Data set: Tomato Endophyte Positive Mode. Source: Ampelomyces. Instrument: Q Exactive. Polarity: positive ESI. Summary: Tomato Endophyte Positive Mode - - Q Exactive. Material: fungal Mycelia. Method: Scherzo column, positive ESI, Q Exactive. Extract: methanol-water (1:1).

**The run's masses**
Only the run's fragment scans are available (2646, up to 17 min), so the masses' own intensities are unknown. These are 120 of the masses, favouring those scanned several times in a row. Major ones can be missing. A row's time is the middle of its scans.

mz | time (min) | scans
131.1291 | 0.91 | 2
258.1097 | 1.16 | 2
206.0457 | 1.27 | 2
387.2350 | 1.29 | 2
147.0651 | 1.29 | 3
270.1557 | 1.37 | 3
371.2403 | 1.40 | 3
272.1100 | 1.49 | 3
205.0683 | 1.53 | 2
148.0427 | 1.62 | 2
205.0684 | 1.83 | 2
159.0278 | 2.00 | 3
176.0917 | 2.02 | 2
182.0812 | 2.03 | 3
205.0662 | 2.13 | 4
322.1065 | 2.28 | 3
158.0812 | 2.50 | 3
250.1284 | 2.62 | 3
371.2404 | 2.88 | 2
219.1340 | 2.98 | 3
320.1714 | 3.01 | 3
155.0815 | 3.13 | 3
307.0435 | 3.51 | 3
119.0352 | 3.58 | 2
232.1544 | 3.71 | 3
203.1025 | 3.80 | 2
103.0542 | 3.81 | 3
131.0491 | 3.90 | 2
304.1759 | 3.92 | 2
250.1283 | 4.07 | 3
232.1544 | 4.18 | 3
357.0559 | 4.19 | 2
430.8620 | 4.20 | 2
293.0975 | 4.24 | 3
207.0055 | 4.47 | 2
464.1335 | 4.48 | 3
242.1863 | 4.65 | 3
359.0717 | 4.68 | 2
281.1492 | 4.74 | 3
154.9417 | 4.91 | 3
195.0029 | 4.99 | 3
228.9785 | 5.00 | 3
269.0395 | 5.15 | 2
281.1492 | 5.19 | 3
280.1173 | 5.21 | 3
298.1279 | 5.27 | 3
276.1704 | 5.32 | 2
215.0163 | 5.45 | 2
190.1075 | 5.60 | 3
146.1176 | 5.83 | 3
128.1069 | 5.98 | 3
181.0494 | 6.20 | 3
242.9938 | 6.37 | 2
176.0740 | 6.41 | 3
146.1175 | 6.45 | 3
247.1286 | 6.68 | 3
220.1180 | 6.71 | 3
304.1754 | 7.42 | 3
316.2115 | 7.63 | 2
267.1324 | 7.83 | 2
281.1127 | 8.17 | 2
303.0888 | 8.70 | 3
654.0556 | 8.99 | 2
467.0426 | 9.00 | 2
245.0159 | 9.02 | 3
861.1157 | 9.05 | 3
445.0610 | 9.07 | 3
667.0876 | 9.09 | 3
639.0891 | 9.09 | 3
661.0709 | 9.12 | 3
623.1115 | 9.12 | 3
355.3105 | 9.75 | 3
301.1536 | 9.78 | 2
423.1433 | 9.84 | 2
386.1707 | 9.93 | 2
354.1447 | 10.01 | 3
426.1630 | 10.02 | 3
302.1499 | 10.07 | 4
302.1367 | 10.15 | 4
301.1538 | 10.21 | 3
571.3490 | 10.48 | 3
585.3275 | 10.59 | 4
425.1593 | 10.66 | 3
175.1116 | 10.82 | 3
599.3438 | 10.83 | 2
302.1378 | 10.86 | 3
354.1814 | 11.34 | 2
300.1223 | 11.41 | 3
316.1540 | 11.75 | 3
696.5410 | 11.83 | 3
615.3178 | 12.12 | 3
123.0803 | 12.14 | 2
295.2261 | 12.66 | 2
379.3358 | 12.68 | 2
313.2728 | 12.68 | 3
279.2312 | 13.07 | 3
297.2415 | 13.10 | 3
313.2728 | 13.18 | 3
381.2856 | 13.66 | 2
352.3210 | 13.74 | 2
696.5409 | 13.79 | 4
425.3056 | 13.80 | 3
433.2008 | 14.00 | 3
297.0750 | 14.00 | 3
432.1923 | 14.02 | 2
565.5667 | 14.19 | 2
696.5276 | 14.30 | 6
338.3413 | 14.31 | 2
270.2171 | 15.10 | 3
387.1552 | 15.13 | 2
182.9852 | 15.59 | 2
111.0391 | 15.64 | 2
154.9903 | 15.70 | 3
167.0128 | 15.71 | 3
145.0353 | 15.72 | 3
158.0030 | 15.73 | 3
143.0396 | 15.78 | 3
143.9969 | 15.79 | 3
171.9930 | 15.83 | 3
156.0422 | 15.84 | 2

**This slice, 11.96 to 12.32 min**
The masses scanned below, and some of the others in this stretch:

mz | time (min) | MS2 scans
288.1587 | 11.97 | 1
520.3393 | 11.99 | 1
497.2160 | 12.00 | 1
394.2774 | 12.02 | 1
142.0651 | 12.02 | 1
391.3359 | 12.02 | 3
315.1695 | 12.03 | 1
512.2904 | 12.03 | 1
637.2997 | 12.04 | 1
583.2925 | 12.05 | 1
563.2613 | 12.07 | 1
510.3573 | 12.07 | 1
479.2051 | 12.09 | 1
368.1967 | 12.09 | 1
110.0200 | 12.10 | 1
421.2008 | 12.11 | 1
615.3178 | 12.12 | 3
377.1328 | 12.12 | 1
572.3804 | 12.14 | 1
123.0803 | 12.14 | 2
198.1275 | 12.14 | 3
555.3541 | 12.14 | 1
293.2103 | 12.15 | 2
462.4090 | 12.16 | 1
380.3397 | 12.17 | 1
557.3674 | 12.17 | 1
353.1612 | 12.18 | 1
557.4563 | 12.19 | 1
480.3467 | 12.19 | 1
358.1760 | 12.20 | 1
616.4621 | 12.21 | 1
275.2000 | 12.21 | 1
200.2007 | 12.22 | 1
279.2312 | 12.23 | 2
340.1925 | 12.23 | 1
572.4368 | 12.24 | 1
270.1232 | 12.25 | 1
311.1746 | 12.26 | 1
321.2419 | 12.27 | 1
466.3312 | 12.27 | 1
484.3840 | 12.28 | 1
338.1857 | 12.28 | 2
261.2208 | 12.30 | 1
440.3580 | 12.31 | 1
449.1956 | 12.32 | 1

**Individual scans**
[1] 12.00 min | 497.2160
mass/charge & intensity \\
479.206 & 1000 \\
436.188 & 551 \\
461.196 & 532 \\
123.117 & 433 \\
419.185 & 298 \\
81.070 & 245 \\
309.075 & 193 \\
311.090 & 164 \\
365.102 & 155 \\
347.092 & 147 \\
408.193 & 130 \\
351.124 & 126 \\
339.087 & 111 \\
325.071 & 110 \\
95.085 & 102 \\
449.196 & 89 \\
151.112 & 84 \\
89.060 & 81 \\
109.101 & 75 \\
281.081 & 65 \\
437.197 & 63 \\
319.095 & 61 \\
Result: Ion formula probably C28H33O8+.
Annotated peaks:
  81.070 C6H9+
  95.085 C7H11+
  109.101 C8H13+
  123.117 C9H15+
  151.112 C10H15O+
  281.081 C17H13O4+
  309.075 C18H13O5+ (loss of C10H20O3)
  311.090 C18H15O5+ (loss of C10H18O3)
  319.095 C20H15O4+ (loss of C8H18O4)
  325.071 C18H13O6+ (loss of C10H20O2)
  339.087 C19H15O6+ (loss of C9H18O2)
  351.124 C21H19O5+ (loss of C7H14O3)
  365.102 C21H17O6+ (loss of C7H16O2)
  408.193 C25H28O5+•
  419.185 C26H27O5+ (loss of C2H6O3)
  436.188 C26H28O6+•
  437.197 C26H29O6+ (loss of C2H4O2)
  449.196 C27H29O6+ (loss of CH4O2)
  461.196 C28H29O6+ (loss of 2 H2O)
  479.206 C28H31O7+ (loss of H2O)
Possible structures for C28H32O8 [M+H]+ (probability):
  Azasperpyranone A, CCC(C)C=C(C)C=CC1=CC2=C(CO1)C(=O)C(C)(O)C1(O)Oc3c(O)c(O)c(C)c(CO)c3C=C21: 0.27
  other: 0.73

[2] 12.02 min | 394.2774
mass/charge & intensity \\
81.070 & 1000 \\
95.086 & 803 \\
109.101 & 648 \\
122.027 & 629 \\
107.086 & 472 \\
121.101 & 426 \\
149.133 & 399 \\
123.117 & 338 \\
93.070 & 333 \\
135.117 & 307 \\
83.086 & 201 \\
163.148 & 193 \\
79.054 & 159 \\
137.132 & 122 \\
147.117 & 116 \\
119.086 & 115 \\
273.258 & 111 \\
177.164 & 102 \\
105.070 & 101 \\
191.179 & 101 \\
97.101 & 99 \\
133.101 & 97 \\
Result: [M+H]+ of C23H39NO2S; best candidate, uncertain: S-geranylgeranyl-cysteine, CC(C)=CCCC(C)=CCCC(C)=CCCC(C)=CCSCC(N)C(=O)O. Class: Prenol lipids.
Annotated peaks:
  79.054 C6H7+
  81.070 C6H9+
  83.086 C6H11+
  93.070 C7H9+
  95.086 C7H11+
  97.101 C7H13+
  105.070 C8H9+
  107.086 C8H11+
  109.101 C8H13+
  119.086 C9H11+
  121.101 C9H13+
  122.027 C3H8NO2S+
  123.117 C9H15+
  133.101 C10H13+
  135.117 C10H15+
  137.132 C10H17+
  147.117 C11H15+
  149.133 C11H17+
  163.148 C12H19+
  177.164 C13H21+
  191.179 C14H23+
  273.258 C20H33+ (loss of C3H7NO2S)
Possible structures for C23H39NO2S [M+H]+ (probability):
  S-geranylgeranyl-cysteine, CC(C)=CCCC(C)=CCCC(C)=CCCC(C)=CCSCC(N)C(=O)O: 0.58
  CC(C)=CCCC(C)=CCC(C=C(C)CCC=C(C)C)SCC(N)C(=O)O: 0.06
  CC(C)=CCCC(C)=CCCC(C)=CCCC(C)=CCNC(CS)C(=O)O: 0.05
  CC(C)=CCCC(C)=CCCC(C)=CCCC(C)=CCOC(=O)C(N)CS: 0.03
  other: 0.28

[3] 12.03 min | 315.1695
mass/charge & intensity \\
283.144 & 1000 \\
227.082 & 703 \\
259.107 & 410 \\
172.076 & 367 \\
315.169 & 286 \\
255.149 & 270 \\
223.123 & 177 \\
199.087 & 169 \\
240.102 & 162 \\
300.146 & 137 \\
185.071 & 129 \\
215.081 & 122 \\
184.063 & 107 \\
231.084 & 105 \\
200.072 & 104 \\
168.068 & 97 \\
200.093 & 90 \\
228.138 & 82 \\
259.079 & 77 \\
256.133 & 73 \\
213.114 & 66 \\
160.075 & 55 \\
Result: Likely calcium adduct ion: CaC12H27N4O3+.

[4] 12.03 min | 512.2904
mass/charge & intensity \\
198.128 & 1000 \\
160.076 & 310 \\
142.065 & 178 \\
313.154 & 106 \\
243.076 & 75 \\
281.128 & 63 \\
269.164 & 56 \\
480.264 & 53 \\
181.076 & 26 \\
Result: Ranked ion formulas (unconfirmed): C32H38N3O3+, score 0.41. By mass alone: 142.065 C10H8N+.

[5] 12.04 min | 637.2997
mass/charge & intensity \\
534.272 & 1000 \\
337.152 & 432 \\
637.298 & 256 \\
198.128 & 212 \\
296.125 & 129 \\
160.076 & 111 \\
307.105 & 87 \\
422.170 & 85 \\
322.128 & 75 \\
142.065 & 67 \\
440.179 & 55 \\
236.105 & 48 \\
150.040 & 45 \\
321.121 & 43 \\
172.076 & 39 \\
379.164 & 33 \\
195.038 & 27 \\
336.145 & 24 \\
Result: Ion formula probably C35H42N4NaO6+.
Annotated peaks:
  142.065 C10H8N+
  150.040 C4H8NO5+
  160.076 C10H10NO+
  198.128 C14H16N+
  236.105 C14H15NNaO+
  321.121 C17H18N2NaO3+
  322.128 C16H20NO6+
  440.179 C21H27N3NaO6+ (loss of C14H15N)
  534.272 C32H37N3NaO3+ (loss of C3H5NO3)
  637.298 precursor

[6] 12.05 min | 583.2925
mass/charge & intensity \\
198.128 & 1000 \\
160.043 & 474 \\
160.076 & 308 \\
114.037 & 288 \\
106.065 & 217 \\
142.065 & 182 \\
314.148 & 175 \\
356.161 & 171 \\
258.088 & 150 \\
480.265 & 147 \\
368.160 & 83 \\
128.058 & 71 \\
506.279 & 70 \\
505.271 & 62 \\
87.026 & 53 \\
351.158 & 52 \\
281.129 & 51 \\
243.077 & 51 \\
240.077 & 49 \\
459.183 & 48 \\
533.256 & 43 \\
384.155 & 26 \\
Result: By mass alone: 142.065 C10H8N+, 106.065 C7H8N+.

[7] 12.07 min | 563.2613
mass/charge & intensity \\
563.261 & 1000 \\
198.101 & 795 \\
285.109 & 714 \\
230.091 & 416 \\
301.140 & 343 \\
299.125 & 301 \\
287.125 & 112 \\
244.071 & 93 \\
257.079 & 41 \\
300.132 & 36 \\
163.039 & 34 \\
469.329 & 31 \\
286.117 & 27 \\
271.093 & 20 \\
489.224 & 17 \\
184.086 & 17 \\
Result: Ranked ion formulas (unconfirmed): C31H40NaO8+, score 0.60. If right, neutral C31H40O8, [M+Na]+. Assuming C31H40NaO8+: assigned ions: 301.140 C16H22NaO4+, 299.125 C16H20NaO4+, 287.125 C15H20NaO4+, 285.109 C15H18NaO4+, 257.079 C13H14NaO4+, 163.039 C9H7O3+.

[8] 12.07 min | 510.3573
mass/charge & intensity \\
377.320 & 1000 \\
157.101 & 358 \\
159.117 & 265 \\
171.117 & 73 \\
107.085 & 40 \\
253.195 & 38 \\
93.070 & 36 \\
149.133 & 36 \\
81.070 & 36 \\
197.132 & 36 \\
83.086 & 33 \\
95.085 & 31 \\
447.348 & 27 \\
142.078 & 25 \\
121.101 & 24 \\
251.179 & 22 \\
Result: Ion formula probably C32H48NO4+.
Annotated peaks:
  157.101 C12H13+
  159.117 C12H15+
  171.117 C13H15+
  377.320 C28H41+ (loss of C4H7NO4)

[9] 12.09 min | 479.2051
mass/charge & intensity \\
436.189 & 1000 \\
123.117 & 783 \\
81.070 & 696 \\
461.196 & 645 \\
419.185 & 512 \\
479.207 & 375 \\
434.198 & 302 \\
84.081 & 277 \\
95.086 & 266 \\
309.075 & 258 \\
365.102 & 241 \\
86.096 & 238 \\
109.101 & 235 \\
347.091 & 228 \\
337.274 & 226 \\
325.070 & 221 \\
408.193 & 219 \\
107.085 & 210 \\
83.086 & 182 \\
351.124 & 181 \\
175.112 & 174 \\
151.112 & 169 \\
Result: Ranked ion formulas (unconfirmed): C27H26F3N4O+, score 0.82; C27H28N4NaO3+, score 0.12. If right, neutral C27H25F3N4O, [M+H]+. Assuming C27H26F3N4O+: peaks explained: 461.196 C27H24F3N4+, 408.193 C26H25F3N+, 365.102 C20H12F3N4+, 325.070 C17H8F3N4+, 175.112 C12H15O+, 151.112 C10H15O+, 123.117 C9H15+, 109.101 C8H13+, 107.085 C8H11+, 95.086 C7H11+, 86.096 C5H12N+, 84.081 C5H10N+, 83.086 C6H11+, 81.070 C6H9+. Neutral losses: H2O to 461.196.

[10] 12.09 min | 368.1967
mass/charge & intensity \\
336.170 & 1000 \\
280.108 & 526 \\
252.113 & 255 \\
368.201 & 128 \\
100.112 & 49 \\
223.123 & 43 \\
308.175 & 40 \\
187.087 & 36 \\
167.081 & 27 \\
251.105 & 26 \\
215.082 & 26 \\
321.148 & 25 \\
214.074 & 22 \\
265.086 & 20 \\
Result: Ion formula C21H26N3O3+; adduct and structure open.
Annotated peaks:
  100.112 C6H14N+
  223.123 C15H15N2+ (loss of C6H11NO3)
  252.113 C15H14N3O+ (loss of C6H12O2)
  280.108 C16H14N3O2+ (loss of C5H12O)
  308.175 C19H22N3O+ (loss of C2H4O2)
  336.170 C20H22N3O2+ (loss of CH4O)
  368.201 precursor

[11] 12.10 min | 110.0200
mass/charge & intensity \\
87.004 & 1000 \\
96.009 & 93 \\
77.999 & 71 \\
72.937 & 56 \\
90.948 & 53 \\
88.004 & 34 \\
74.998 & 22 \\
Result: Reads as inorganic or metal-containing ion.

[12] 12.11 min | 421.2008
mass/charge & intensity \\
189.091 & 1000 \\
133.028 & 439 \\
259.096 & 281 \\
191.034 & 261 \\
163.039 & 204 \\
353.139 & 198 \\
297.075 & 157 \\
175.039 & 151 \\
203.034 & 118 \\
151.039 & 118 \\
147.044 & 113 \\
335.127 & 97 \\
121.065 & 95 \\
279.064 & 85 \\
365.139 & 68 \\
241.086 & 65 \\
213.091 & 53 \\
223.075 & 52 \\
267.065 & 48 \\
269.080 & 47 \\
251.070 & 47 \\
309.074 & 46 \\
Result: Ion formula probably C26H29O5+.
Annotated peaks:
  121.065 C8H9O+
  133.028 C8H5O2+
  147.044 C9H7O2+
  151.039 C8H7O3+
  163.039 C9H7O3+
  175.039 C10H7O3+
  189.091 C12H13O2+
  191.034 C10H7O4+
  203.034 C11H7O4+
  213.091 C14H13O2+
  223.075 C15H11O2+ (loss of C11H18O3)
  241.086 C15H13O3+ (loss of C11H16O2)
  251.070 C16H11O3+ (loss of C10H18O2)
  259.096 C15H15O4+ (loss of C11H14O)
  267.065 C16H11O4+ (loss of C10H18O)
  269.080 C16H13O4+ (loss of C10H16O)
  279.064 C17H11O4+ (loss of C9H18O)
  297.075 C17H13O5+ (loss of C9H16)
  335.127 C21H19O4+ (loss of C5H10O)
  353.139 C21H21O5+ (loss of C5H8)
  365.139 C22H21O5+ (loss of C4H8)

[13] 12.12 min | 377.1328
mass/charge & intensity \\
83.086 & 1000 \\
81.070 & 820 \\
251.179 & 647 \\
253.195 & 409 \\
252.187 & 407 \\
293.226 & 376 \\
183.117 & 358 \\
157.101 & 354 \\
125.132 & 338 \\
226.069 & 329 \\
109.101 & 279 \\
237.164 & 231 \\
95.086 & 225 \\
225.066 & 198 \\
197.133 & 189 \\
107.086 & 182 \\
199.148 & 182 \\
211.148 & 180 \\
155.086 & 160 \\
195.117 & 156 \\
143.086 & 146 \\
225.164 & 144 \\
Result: Ranked ion formulas (unconfirmed): C21H26ClO2S+, score 0.35. By mass alone: 157.101 C12H13+, 155.086 C12H11+, 143.086 C11H11+, 125.132 C9H17+, 109.101 C8H13+, 107.086 C8H11+, 95.086 C7H11+, 83.086 C6H11+, 81.070 C6H9+.

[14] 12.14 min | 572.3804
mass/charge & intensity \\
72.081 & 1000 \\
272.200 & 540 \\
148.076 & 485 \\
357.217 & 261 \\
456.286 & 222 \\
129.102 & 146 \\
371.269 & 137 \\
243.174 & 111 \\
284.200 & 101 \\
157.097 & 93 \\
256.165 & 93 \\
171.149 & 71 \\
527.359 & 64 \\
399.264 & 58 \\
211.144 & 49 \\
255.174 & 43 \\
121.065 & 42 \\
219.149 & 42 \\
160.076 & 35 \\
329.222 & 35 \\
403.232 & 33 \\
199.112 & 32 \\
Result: Ranked ion formulas (unconfirmed): C31H50N5O5+, score 0.60. If right, neutral C31H49N5O5, [M+H]+. Assuming C31H50N5O5+: assigned ions: 527.359 C30H47N4O4+, 456.286 C26H38N3O4+, 399.264 C24H35N2O3+, 371.269 C23H35N2O2+, 357.217 C21H29N2O3+, 284.200 C19H26NO+, 272.200 C18H26NO+, 256.165 C12H22N3O3+, 255.174 C18H23O+, 243.174 C17H23O+, 219.149 C13H19N2O+, 211.144 C11H19N2O2+, 171.149 C9H19N2O+, 157.097 C7H13N2O2+, 148.076 C9H10NO+, 129.102 C6H13N2O+, 121.065 C8H9O+, 72.081 C4H10N+.

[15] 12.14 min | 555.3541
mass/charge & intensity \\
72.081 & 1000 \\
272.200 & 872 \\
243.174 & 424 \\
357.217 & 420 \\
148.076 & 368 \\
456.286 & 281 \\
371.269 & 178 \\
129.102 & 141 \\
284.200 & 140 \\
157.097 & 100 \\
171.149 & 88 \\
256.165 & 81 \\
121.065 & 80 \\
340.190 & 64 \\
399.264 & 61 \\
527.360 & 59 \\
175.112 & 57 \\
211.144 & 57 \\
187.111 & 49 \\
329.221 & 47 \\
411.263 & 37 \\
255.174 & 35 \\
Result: Ranked ion formulas (unconfirmed): C31H47N4O5+, score 0.15. By mass alone: 171.149 C9H19N2O+, 157.097 C7H13N2O2+, 129.102 C6H13N2O+, 121.065 C8H9O+, 72.081 C4H10N+.

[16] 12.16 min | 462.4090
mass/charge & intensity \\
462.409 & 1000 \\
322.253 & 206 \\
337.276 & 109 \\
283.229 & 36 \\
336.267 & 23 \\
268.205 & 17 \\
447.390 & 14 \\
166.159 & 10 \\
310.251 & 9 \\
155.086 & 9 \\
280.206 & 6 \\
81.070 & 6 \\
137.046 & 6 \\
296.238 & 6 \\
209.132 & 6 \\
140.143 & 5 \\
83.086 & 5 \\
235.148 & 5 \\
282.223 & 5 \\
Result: Ion formula probably C33H52N+.
Annotated peaks:
  155.086 C12H11+
  166.159 C11H20N+
  268.205 C19H26N+ (loss of C14H26)
  283.229 C20H29N+•
  322.253 C23H32N+ (loss of C10H20)
  336.267 C24H34N+ (loss of C9H18)
  337.276 C24H35N+•
  462.409 precursor

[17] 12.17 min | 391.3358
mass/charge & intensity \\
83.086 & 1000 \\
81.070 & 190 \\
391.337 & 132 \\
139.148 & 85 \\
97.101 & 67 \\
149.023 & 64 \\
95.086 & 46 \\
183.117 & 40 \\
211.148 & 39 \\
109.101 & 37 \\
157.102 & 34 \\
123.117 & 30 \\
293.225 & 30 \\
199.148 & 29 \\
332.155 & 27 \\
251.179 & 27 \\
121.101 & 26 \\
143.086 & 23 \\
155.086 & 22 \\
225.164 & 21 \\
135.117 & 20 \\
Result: Ion formula probably C29H43+.
Annotated peaks:
  81.070 C6H9+
  83.086 C6H11+
  95.086 C7H11+
  97.101 C7H13+
  139.148 C10H19+
  183.117 C14H15+
  391.337 precursor

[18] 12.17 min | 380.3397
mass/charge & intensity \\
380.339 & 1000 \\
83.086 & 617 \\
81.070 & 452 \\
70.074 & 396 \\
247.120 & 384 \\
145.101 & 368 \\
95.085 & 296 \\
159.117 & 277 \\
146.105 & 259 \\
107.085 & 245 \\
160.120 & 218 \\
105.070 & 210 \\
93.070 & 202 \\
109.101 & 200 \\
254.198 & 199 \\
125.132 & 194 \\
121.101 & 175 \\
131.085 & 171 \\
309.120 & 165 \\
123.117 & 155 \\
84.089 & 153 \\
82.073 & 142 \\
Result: By mass alone: 159.117 C12H15+, 145.101 C11H13+, 131.085 C10H11+, 125.132 C9H17+, 123.117 C9H15+, 121.101 C9H13+, 109.101 C8H13+, 107.085 C8H11+, 105.070 C8H9+, 95.085 C7H11+, 93.070 C7H9+, 83.086 C6H11+, 81.070 C6H9+.

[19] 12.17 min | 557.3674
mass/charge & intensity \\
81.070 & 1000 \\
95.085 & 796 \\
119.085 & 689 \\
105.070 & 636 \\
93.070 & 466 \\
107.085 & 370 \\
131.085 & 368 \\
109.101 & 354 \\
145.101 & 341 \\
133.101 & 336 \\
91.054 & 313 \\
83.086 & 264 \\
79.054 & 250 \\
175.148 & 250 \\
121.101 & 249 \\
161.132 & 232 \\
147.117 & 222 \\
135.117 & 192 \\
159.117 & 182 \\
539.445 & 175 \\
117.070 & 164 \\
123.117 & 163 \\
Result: Ranked ion formulas (unconfirmed): C30H53O9+, score 0.71. Assuming C30H53O9+: assigned product ions: 175.148 C13H19+, 161.132 C12H17+, 159.117 C12H15+, 147.117 C11H15+, 145.101 C11H13+, 135.117 C10H15+, 133.101 C10H13+, 131.085 C10H11+, 123.117 C9H15+, 121.101 C9H13+, 119.085 C9H11+, 117.070 C9H9+, 109.101 C8H13+, 107.085 C8H11+, 105.070 C8H9+, 95.085 C7H11+, 93.070 C7H9+, 91.054 C7H7+, 83.086 C6H11+, 81.070 C6H9+, 79.054 C6H7+.

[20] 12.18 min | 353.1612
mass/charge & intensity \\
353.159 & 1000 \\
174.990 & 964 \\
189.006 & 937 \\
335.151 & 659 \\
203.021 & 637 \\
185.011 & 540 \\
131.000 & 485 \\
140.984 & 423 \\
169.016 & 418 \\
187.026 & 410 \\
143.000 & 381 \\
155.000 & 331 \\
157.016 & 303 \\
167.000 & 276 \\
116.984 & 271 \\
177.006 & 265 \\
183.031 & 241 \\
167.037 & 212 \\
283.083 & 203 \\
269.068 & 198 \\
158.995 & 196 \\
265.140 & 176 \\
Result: Ranked ion formulas (unconfirmed): C16H22FN4O4+, score 0.57; C17H26N2O4P+, score 0.41. If right, neutral C16H21FN4O4, [M+H]+. Assuming C16H22FN4O4+: fragment formulas: 335.151 C16H20FN4O3+, 283.083 C11H12FN4O4+, 269.068 C10H10FN4O4+, 203.021 C5H4FN4O4+, 189.006 C4H2FN4O4+, 187.026 C5H4FN4O3+, 185.011 C5H2FN4O3+, 183.031 C6H4FN4O2+, 169.016 C5H2FN4O2+, 167.037 C6H4FN4O+, 157.016 C4H2FN4O2+, 155.000 C4FN4O2+. Neutral losses: H2O to 335.151.

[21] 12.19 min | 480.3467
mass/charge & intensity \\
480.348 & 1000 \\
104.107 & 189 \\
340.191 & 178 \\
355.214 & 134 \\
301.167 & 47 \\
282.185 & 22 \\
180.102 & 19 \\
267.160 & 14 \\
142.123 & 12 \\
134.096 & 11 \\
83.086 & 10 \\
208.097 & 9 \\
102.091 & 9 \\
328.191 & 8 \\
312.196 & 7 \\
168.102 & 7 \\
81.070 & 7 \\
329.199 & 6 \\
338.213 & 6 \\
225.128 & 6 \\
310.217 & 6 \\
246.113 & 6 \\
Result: Ion formula probably C31H46NO3+.
Annotated peaks:
  83.086 C6H11+
  102.091 C5H12NO+
  104.107 C5H14NO+
  134.096 C9H12N+
  142.123 C8H16NO+
  180.102 C10H14NO2+
  208.097 C11H14NO3+
  282.185 C19H24NO+ (loss of C12H22O2)
  301.167 C18H23NO3+•
  328.191 C20H26NO3+ (loss of C11H20)
  340.191 C21H26NO3+ (loss of C10H20)
  355.214 C22H29NO3+•
  480.348 precursor

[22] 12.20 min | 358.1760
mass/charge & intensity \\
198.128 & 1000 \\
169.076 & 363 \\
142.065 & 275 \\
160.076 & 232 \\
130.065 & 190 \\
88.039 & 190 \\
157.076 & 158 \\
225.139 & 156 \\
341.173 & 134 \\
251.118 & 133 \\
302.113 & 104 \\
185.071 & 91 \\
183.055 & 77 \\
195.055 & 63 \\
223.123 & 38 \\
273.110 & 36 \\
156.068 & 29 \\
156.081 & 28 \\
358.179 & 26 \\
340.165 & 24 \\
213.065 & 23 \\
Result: [M+H]+ of C19H23N3O4; best candidate, uncertain: Terezine E, CC(C)=CCc1cccc2c(CC(=NO)C(=O)NC(C)C(=O)O)c[nH]c12.
Annotated peaks:
  88.039 C3H6NO2+
  130.065 C9H8N+
  142.065 C10H8N+
  157.076 C10H9N2+
  160.076 C10H10NO+ (loss of C9H14N2O3)
  169.076 C11H9N2+ (loss of C8H15NO4)
  183.055 C11H7N2O+ (loss of C8H17NO3)
  185.071 C11H9N2O+ (loss of C8H15NO3)
  195.055 C12H7N2O+ (loss of C7H17NO3)
  198.128 C14H16N+ (loss of C5H8N2O4)
  225.139 C15H17N2+ (loss of C4H7NO4)
  251.118 C16H15N2O+ (loss of C3H9NO3)
  302.113 C15H16N3O4+ (loss of C4H8)
  341.173 C19H23N3O3+•
  358.179 precursor
Possible structures for C19H23N3O4 [M+H]+ (probability):
  Terezine E, CC(C)=CCc1cccc2c(CC(=NO)C(=O)NC(C)C(=O)O)c[nH]c12: 0.54
  other: 0.46

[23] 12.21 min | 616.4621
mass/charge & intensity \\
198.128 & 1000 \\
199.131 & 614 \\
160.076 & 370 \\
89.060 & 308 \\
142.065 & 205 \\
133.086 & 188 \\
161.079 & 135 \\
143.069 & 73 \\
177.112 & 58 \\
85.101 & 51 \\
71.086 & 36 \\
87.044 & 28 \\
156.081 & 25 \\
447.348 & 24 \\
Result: Ion formula C30H66NO11+; adduct and structure open. This scan alone may not settle the call.
Annotated peaks:
  85.101 C6H13+
  89.060 C4H9O2+
  133.086 C6H13O3+
  160.076 C10H10NO+
  177.112 C8H17O4+
  198.128 C14H16N+

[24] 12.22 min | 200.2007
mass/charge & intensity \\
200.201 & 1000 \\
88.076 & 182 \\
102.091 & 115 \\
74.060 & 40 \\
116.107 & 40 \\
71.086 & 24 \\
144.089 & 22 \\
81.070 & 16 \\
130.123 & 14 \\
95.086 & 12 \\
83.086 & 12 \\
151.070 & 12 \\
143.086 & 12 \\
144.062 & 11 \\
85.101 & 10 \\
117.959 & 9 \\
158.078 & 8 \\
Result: Likely Dodecanamide, CCCCCCCCCCCC(N)=O or a close isomer (C12H25NO, [M+H]+).
Annotated peaks:
  71.086 C5H11+ (loss of C7H15NO)
  74.060 C3H8NO+ (loss of C9H18)
  81.070 C6H9+
  83.086 C6H11+ (loss of C6H15NO)
  85.101 C6H13+ (loss of C6H13NO)
  88.076 C4H10NO+ (loss of C8H16)
  95.086 C7H11+
  102.091 C5H12NO+ (loss of C7H14)
  116.107 C6H14NO+ (loss of C6H12)
  130.123 C7H16NO+ (loss of C5H10)
  200.201 precursor

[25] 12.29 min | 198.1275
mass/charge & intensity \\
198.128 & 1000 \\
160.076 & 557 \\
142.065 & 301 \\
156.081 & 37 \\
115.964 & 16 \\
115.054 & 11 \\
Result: Ion formula C14H16N+; adduct and structure open.

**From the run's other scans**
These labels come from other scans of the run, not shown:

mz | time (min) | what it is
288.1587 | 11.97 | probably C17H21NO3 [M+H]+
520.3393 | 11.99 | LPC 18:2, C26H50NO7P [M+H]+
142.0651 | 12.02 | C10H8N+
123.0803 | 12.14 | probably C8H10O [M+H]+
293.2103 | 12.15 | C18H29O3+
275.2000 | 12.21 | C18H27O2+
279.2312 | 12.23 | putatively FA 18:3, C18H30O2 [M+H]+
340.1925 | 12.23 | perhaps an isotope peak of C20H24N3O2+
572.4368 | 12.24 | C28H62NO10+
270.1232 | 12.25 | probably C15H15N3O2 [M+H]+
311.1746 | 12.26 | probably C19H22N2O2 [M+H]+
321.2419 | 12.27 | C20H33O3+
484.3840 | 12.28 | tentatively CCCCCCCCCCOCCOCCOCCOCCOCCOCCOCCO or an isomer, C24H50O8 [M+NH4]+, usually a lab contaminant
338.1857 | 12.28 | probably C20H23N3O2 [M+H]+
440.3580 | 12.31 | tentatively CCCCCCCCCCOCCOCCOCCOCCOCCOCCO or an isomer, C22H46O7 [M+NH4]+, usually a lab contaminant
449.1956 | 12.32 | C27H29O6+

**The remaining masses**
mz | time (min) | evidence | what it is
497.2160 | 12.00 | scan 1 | tentatively C28H33O8+
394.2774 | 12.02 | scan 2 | tentatively S-geranylgeranyl-cysteine, C23H39NO2S [M+H]+
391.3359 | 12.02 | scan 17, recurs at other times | tentatively C29H43+ (perhaps background, or a peak's tail)
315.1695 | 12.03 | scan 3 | probably a calcium adduct ion
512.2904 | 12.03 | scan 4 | unknown
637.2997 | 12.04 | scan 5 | tentatively C35H42N4NaO6+
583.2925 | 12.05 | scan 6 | unknown
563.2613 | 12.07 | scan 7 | unknown
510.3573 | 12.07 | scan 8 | tentatively C32H48NO4+
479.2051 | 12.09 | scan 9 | unknown
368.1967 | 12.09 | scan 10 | C21H26N3O3+
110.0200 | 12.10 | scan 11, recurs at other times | probably an inorganic or metal-containing ion (perhaps background, or a peak's tail)
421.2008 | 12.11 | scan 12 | tentatively C26H29O5+
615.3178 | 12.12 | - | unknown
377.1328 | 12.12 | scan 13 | unknown
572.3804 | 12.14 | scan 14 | unknown
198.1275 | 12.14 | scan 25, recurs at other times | probably C14H16N+ (perhaps background, or a peak's tail)
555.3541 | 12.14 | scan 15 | unknown
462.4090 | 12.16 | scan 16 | tentatively C33H52N+
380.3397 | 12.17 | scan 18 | unknown
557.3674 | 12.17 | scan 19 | unknown
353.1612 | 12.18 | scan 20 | unknown
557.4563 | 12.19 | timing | probably [2M+H]+ of the molecule that gives 279.2312 (putatively FA 18:3)
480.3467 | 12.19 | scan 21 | tentatively C31H46NO3+
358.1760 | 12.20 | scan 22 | tentatively Terezine E, C19H23N3O4 [M+H]+
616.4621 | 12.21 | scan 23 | probably C30H66NO11+
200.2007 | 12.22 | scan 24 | likely Dodecanamide or an isomer, C12H25NO [M+H]+, usually a lab contaminant
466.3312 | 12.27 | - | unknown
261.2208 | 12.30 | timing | probably [M+H-H2O]+ of the molecule that gives 279.2312 (putatively FA 18:3)

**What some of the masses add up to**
- At 12.23 min, 3 masses probably come from one molecule, putatively FA 18:3 (C18H30O2): 279.2312 [M+H]+, 261.2208 [M+H-H2O]+ and 557.4563 [2M+H]+.